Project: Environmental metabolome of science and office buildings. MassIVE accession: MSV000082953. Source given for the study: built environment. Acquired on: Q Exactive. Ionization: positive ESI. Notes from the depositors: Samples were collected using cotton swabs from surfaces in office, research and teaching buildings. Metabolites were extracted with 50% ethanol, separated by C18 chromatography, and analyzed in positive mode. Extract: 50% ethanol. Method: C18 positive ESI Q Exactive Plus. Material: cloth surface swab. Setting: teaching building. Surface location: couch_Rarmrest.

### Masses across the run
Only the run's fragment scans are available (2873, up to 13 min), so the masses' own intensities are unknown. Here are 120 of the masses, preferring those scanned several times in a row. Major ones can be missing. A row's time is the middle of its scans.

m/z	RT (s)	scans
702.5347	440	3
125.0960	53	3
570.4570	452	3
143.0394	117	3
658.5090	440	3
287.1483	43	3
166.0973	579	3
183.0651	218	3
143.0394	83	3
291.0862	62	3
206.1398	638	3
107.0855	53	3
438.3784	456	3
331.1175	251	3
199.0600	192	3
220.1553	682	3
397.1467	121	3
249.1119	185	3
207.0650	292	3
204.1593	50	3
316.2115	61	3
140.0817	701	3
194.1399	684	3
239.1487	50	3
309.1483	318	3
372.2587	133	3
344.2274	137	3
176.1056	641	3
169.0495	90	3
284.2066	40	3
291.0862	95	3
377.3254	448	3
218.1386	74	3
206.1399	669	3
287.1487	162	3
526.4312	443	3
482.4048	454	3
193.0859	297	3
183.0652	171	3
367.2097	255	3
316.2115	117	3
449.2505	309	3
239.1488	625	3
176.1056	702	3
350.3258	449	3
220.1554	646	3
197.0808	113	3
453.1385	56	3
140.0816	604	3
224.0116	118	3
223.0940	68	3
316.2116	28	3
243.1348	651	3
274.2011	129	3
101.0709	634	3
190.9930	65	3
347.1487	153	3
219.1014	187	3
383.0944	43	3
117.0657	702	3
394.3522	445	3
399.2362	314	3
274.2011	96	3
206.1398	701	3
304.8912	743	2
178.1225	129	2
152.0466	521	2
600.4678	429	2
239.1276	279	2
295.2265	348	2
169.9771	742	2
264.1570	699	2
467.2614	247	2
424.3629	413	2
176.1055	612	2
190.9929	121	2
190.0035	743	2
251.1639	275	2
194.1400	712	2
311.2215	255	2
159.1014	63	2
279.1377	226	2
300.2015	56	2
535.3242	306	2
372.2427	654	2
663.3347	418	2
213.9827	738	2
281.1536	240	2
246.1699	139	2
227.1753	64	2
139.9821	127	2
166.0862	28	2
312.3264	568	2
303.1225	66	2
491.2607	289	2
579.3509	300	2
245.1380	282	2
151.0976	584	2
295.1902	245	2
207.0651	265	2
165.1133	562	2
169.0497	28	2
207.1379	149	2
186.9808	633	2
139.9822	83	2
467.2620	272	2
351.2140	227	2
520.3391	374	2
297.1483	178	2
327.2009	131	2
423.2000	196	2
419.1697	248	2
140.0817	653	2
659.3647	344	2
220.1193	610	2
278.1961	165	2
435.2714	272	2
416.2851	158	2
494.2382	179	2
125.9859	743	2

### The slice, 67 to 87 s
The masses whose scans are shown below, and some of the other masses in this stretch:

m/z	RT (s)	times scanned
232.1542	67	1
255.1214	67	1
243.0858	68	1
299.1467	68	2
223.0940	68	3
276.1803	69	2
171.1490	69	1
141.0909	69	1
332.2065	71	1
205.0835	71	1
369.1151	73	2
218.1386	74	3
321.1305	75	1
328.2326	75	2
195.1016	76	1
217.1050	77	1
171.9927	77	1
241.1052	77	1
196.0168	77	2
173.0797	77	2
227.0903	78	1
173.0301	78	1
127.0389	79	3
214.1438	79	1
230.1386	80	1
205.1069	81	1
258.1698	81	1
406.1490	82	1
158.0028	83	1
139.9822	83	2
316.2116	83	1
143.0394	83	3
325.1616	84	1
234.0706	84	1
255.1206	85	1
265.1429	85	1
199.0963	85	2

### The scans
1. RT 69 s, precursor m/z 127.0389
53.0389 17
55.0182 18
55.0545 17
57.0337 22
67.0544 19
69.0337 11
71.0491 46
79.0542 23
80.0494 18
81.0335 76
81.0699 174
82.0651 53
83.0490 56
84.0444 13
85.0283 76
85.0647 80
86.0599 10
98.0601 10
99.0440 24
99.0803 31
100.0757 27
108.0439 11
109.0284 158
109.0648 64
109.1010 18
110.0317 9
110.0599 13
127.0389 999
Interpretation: Composition C6H7O3+; not identified further.
Peaks:
127.0389 C6H7O3+ precursor
109.0284 C6H5O2+ (loss of H2O)
99.0440 C5H7O2+ (loss of CO)
85.0283 C4H5O2+ (loss of C2H2O)
83.0490 C5H7O+ (loss of CO2)
81.0335 C5H5O+ (loss of CH2O2)
71.0491 C4H7O+ (loss of C2O2)
69.0337 C4H5O+ (loss of C2H2O2)
57.0337 C3H5O+ (loss of C3H2O2)
55.0545 C4H7+ (loss of C2O3)
55.0182 C3H3O+ (loss of C3H4O2)
53.0389 C4H5+ (loss of C2H2O3)

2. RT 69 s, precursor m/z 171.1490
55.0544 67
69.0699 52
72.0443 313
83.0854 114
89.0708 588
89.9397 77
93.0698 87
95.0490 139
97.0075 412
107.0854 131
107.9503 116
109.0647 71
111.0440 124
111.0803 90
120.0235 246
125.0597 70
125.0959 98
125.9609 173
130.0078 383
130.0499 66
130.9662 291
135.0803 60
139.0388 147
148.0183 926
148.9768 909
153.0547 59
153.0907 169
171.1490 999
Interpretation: Tentative composition C9H19N2O+. This scan alone may not settle the call. Some main peaks are unassigned, so the spectrum may be mixed.

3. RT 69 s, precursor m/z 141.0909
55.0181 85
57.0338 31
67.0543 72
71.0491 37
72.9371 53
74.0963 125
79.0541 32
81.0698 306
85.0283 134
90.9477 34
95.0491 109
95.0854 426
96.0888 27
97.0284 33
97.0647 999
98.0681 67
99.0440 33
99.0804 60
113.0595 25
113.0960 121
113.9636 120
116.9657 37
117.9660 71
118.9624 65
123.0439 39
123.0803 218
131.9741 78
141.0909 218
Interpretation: Composition C8H13O2+; not identified further.
Peaks:
141.0909 C8H13O2+ precursor
123.0803 C8H11O+ (loss of H2O)
113.0960 C7H13O+ (loss of CO)
99.0804 C6H11O+ (loss of C2H2O)
97.0647 C6H9O+ (loss of C2H4O)
95.0854 C7H11+ (loss of CH2O2)
95.0491 C6H7O+ (loss of C2H6O)
85.0283 C4H5O2+ (loss of C4H8)
81.0698 C6H9+ (loss of C2H4O2)
67.0543 C5H7+ (loss of C3H6O2)
55.0181 C3H3O+ (loss of C5H10O)

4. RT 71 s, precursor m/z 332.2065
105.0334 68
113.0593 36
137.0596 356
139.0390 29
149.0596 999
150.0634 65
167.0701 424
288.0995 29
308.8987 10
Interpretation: Likely formula C16H26O6 ([M+NH4]+, ion C16H30NO6+). This scan alone may not settle the call.
Peaks:
167.0701 C9H11O3+
149.0596 C9H9O2+
137.0596 C8H9O2+
105.0334 C7H5O+

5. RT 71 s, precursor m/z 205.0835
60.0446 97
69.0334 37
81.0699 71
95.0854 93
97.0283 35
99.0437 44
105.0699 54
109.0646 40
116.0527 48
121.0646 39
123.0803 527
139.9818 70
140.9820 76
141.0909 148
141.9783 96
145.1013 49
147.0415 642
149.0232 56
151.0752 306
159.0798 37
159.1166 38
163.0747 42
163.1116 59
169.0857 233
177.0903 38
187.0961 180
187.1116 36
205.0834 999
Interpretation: Tentative composition C10H14NaO3+.
Peaks:
205.0834 C10H14NaO3+ precursor
169.0857 C9H13O3+ (loss of CHNa)
163.0747 C10H11O2+
151.0752 C9H11O2+ (loss of CH3NaO)
147.0415 C7H8NaO2+ (loss of C3H6O)
141.0909 C8H13O2+ (loss of C2HNaO)
123.0803 C8H11O+ (loss of C2H3NaO2)
121.0646 C8H9O+ (loss of C2H5NaO2)
109.0646 C7H9O+ (loss of C3H5NaO2)
105.0699 C8H9+
99.0437 C5H7O2+
97.0283 C5H5O2+
95.0854 C7H11+
81.0699 C6H9+
69.0334 C4H5O+

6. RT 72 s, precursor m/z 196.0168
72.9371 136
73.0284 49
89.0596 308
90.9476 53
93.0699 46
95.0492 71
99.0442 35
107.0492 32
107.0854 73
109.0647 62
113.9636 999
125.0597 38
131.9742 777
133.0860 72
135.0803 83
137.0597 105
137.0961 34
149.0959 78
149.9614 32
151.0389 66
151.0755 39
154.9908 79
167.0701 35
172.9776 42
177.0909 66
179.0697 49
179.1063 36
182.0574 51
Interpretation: Probably not a sample metabolite as such: iron adduct ion, FeC6H10N3O+.

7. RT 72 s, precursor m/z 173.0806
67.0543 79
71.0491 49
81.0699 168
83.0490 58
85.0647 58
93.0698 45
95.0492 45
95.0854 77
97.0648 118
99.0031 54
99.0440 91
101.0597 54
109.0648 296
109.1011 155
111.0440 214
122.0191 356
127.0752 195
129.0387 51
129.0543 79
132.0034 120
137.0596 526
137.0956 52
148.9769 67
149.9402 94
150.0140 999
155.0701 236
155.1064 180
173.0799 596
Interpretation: Composition C8H13O4+; not identified further.

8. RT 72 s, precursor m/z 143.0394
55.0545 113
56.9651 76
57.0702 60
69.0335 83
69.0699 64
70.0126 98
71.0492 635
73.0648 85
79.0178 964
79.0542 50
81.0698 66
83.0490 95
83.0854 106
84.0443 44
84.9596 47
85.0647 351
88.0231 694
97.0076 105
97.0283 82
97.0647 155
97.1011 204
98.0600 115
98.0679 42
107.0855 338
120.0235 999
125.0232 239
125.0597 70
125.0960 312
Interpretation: By mass alone: 98.0600 C5H8NO+, 97.0647 C6H9O+, 83.0490 C5H7O+, 81.0698 C6H9+, 71.0492 C4H7O+, 69.0699 C5H9+, 69.0335 C4H5O+. Formula: undetermined. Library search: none.

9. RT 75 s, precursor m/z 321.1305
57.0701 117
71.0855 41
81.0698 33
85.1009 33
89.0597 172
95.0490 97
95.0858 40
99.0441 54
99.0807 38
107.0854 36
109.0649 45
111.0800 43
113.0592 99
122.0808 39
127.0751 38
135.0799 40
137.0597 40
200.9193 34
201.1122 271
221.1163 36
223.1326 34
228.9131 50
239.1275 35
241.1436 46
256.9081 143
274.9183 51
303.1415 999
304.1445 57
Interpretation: By mass alone: 113.0592 C6H9O2+, 99.0441 C5H7O2+, 95.0490 C6H7O+, 89.0597 C4H9O2+, 57.0701 C4H9+. Commonly read as 89.0597 (polyethylene glycol unit), though other structures fit. Formula: undetermined. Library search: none.

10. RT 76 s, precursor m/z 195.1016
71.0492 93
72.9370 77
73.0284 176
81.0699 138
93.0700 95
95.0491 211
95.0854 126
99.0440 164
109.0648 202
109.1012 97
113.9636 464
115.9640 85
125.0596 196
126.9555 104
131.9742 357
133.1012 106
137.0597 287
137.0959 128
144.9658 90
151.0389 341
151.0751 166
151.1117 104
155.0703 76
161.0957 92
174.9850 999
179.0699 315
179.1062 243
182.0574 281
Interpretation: Composition C11H15O3+; not identified further.
Peaks:
179.0699 C10H11O3+ (loss of CH4)
155.0703 C8H11O3+ (loss of C3H4)
151.1117 C10H15O+ (loss of CO2)
151.0751 C9H11O2+ (loss of C2H4O)
151.0389 C8H7O3+ (loss of C3H8)
137.0959 C9H13O+ (loss of C2H2O2)
137.0597 C8H9O2+ (loss of C3H6O)
133.1012 C10H13+ (loss of CH2O3)
125.0596 C7H9O2+ (loss of C4H6O)
109.1012 C8H13+ (loss of C3H2O3)
109.0648 C7H9O+ (loss of C4H6O2)
99.0440 C5H7O2+ (loss of C6H8O)
95.0854 C7H11+
95.0491 C6H7O+
93.0700 C7H9+
81.0699 C6H9+
73.0284 C3H5O2+
71.0492 C4H7O+

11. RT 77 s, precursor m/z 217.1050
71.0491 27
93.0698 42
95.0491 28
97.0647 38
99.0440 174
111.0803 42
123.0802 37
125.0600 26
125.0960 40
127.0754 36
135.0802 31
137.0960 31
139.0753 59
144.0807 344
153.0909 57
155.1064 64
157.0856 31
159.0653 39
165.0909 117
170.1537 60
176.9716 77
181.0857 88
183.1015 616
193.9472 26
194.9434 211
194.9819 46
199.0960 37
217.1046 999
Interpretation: By mass alone: 159.0653 C7H11O4+, 155.1064 C9H15O2+, 153.0909 C9H13O2+, 125.0960 C8H13O+, 123.0802 C8H11O+, 111.0803 C7H11O+, 97.0647 C6H9O+, 93.0698 C7H9+. Formula: undetermined. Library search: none.

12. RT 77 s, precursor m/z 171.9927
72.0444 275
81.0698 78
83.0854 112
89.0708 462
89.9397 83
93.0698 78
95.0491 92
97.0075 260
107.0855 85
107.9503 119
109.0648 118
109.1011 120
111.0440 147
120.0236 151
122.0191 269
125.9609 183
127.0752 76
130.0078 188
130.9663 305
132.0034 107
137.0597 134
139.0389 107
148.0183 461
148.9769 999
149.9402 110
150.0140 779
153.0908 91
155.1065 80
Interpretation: Probably not a sample metabolite as such: iron adduct ion, FeC4H8N2O2+. This scan alone may not settle the call.

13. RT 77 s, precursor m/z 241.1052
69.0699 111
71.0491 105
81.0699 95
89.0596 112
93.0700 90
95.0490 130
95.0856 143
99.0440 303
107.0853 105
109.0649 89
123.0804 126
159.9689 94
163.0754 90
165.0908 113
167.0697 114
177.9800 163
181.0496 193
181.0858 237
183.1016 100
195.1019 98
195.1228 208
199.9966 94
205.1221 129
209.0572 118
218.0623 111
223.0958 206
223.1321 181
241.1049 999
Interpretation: Tentative composition C10H18NaO5+.
Peaks:
241.1049 C10H18NaO5+ precursor
183.1016 C10H15O3+
181.0858 C10H13O3+
167.0697 C9H11O3+
165.0908 C10H13O2+
163.0754 C10H11O2+
123.0804 C8H11O+
109.0649 C7H9O+
107.0853 C8H11+
99.0440 C5H7O2+
95.0856 C7H11+
95.0490 C6H7O+
93.0700 C7H9+
89.0596 C4H9O2+
81.0699 C6H9+
71.0491 C4H7O+
69.0699 C5H9+

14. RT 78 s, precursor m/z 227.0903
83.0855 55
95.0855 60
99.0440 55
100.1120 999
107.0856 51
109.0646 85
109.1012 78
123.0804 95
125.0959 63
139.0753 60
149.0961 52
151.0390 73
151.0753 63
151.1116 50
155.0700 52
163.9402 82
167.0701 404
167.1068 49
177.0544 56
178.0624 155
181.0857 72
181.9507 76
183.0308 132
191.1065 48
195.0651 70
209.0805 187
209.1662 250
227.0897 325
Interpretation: Likely formula C11H14O5 ([M+H]+, ion C11H15O5+).

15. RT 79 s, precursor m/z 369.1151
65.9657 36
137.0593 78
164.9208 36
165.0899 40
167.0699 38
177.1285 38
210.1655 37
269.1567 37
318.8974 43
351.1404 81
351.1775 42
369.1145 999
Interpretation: Tentative composition C15H22NaO9+. This scan alone may not settle the call.

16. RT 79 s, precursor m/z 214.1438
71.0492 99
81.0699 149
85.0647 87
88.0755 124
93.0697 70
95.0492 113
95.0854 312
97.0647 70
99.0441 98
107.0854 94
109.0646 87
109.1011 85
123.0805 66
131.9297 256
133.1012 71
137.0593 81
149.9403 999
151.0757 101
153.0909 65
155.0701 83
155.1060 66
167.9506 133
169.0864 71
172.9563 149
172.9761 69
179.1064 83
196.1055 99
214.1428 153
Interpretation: Likely formula C11H16O3 ([M+NH4]+, ion C11H20NO3+). Some main peaks are unassigned, so the spectrum may be mixed.

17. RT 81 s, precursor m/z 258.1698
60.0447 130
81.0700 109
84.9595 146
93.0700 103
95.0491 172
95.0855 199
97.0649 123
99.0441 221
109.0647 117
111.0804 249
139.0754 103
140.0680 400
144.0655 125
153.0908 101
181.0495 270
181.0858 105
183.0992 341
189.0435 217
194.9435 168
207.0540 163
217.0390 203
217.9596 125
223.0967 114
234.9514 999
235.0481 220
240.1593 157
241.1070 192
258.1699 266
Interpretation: Tentative composition C13H24NO4+. Some main peaks are unassigned, so the spectrum may be mixed.

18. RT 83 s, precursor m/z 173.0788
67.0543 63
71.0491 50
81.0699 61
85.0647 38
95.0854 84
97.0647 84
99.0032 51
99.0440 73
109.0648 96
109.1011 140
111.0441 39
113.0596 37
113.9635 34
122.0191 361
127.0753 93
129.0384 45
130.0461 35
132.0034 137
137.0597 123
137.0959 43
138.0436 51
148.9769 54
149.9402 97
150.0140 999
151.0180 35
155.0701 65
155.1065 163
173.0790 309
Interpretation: Tentative composition C6H14NaO4+. This scan alone may not settle the call. Some main peaks are unassigned, so the spectrum may be mixed.

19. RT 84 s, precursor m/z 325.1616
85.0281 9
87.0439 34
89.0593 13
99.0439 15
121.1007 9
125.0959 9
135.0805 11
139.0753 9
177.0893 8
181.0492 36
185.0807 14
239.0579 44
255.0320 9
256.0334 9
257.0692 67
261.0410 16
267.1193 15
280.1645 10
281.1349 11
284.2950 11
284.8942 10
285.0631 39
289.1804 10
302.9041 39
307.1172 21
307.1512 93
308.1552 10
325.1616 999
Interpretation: Likely formula C15H26O6 ([M+Na]+, ion C15H26NaO6+).

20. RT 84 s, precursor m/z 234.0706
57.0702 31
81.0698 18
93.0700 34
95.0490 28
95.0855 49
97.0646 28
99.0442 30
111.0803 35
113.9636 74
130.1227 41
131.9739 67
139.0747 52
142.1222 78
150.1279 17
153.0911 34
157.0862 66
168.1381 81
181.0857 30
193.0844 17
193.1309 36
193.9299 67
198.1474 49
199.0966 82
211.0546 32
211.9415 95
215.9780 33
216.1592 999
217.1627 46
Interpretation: Formula: undetermined. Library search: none.

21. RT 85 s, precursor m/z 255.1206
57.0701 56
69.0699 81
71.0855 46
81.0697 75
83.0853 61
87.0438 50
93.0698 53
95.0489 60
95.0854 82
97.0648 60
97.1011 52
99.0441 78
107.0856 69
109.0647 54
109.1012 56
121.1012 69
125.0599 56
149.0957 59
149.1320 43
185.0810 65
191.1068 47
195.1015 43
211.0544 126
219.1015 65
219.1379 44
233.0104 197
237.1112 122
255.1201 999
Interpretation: By mass alone: 149.1320 C11H17+, 149.0957 C10H13O+, 109.1012 C8H13+, 99.0441 C5H7O2+, 97.1011 C7H13+, 97.0648 C6H9O+, 95.0854 C7H11+, 95.0489 C6H7O+, 93.0698 C7H9+, 87.0438 C4H7O2+, 83.0853 C6H11+, 81.0697 C6H9+, 71.0855 C5H11+, 69.0699 C5H9+, 57.0701 C4H9+. Formula: undetermined. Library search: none.

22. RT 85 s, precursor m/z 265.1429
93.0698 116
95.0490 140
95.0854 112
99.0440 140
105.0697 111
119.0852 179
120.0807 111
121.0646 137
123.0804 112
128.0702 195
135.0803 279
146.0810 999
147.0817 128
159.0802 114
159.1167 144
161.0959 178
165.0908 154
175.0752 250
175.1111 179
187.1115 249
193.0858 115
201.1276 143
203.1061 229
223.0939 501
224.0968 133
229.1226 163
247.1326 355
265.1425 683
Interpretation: Mass differences fit H2O to 247.1326, 2 H2O to 229.1226, CH2O2 + H2O to 201.1276, C6H10O4 to 119.0852. By mass alone: 159.1167 C12H15+, 135.0803 C9H11O+, 128.0702 C6H10NO2+, 123.0804 C8H11O+, 121.0646 C8H9O+, 120.0807 C8H10N+, 119.0852 C9H11+, 105.0697 C8H9+, 99.0440 C5H7O2+, 95.0854 C7H11+, 95.0490 C6H7O+, 93.0698 C7H9+. Formula: undetermined. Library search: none.

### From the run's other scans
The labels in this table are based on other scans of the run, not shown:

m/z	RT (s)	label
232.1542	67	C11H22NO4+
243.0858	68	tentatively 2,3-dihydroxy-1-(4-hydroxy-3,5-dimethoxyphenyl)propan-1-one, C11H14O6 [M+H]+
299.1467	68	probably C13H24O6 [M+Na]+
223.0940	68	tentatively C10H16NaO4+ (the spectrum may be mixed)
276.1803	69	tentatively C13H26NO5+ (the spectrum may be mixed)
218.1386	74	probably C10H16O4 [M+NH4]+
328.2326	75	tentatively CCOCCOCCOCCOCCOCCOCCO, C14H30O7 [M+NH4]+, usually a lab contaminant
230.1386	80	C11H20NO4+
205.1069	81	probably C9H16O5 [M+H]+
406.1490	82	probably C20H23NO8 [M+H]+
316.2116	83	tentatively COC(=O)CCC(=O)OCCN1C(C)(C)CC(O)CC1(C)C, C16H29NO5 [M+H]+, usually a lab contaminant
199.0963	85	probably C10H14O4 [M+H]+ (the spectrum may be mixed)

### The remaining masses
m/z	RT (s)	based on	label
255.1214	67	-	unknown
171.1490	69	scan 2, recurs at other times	tentatively C9H19N2O+ (the spectrum may be mixed) (perhaps background, or a peak's tail)
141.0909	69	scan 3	C8H13O2+
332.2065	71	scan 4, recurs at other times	probably C16H26O6 [M+NH4]+ (perhaps background, or a peak's tail)
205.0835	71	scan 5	tentatively C10H14NaO3+
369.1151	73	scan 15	tentatively C15H22NaO9+
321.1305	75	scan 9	unknown
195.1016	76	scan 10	C11H15O3+
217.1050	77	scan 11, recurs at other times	unknown (perhaps background, or a peak's tail)
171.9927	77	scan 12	probably an iron adduct ion
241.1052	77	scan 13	tentatively C10H18NaO5+
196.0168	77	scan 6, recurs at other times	probably an iron adduct ion (perhaps background, or a peak's tail)
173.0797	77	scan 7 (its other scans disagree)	probably C8H13O4+
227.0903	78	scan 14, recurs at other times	probably C11H14O5 [M+H]+ (perhaps background, or a peak's tail)
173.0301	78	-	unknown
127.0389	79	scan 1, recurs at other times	C6H7O3+ (perhaps background, or a peak's tail)
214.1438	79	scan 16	probably C11H16O3 [M+NH4]+ (the spectrum may be mixed)
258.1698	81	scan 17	tentatively C13H24NO4+ (the spectrum may be mixed)
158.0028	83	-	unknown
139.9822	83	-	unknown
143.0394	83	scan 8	unknown
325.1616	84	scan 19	probably C15H26O6 [M+Na]+
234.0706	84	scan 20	unknown
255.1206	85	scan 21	unknown
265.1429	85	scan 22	unknown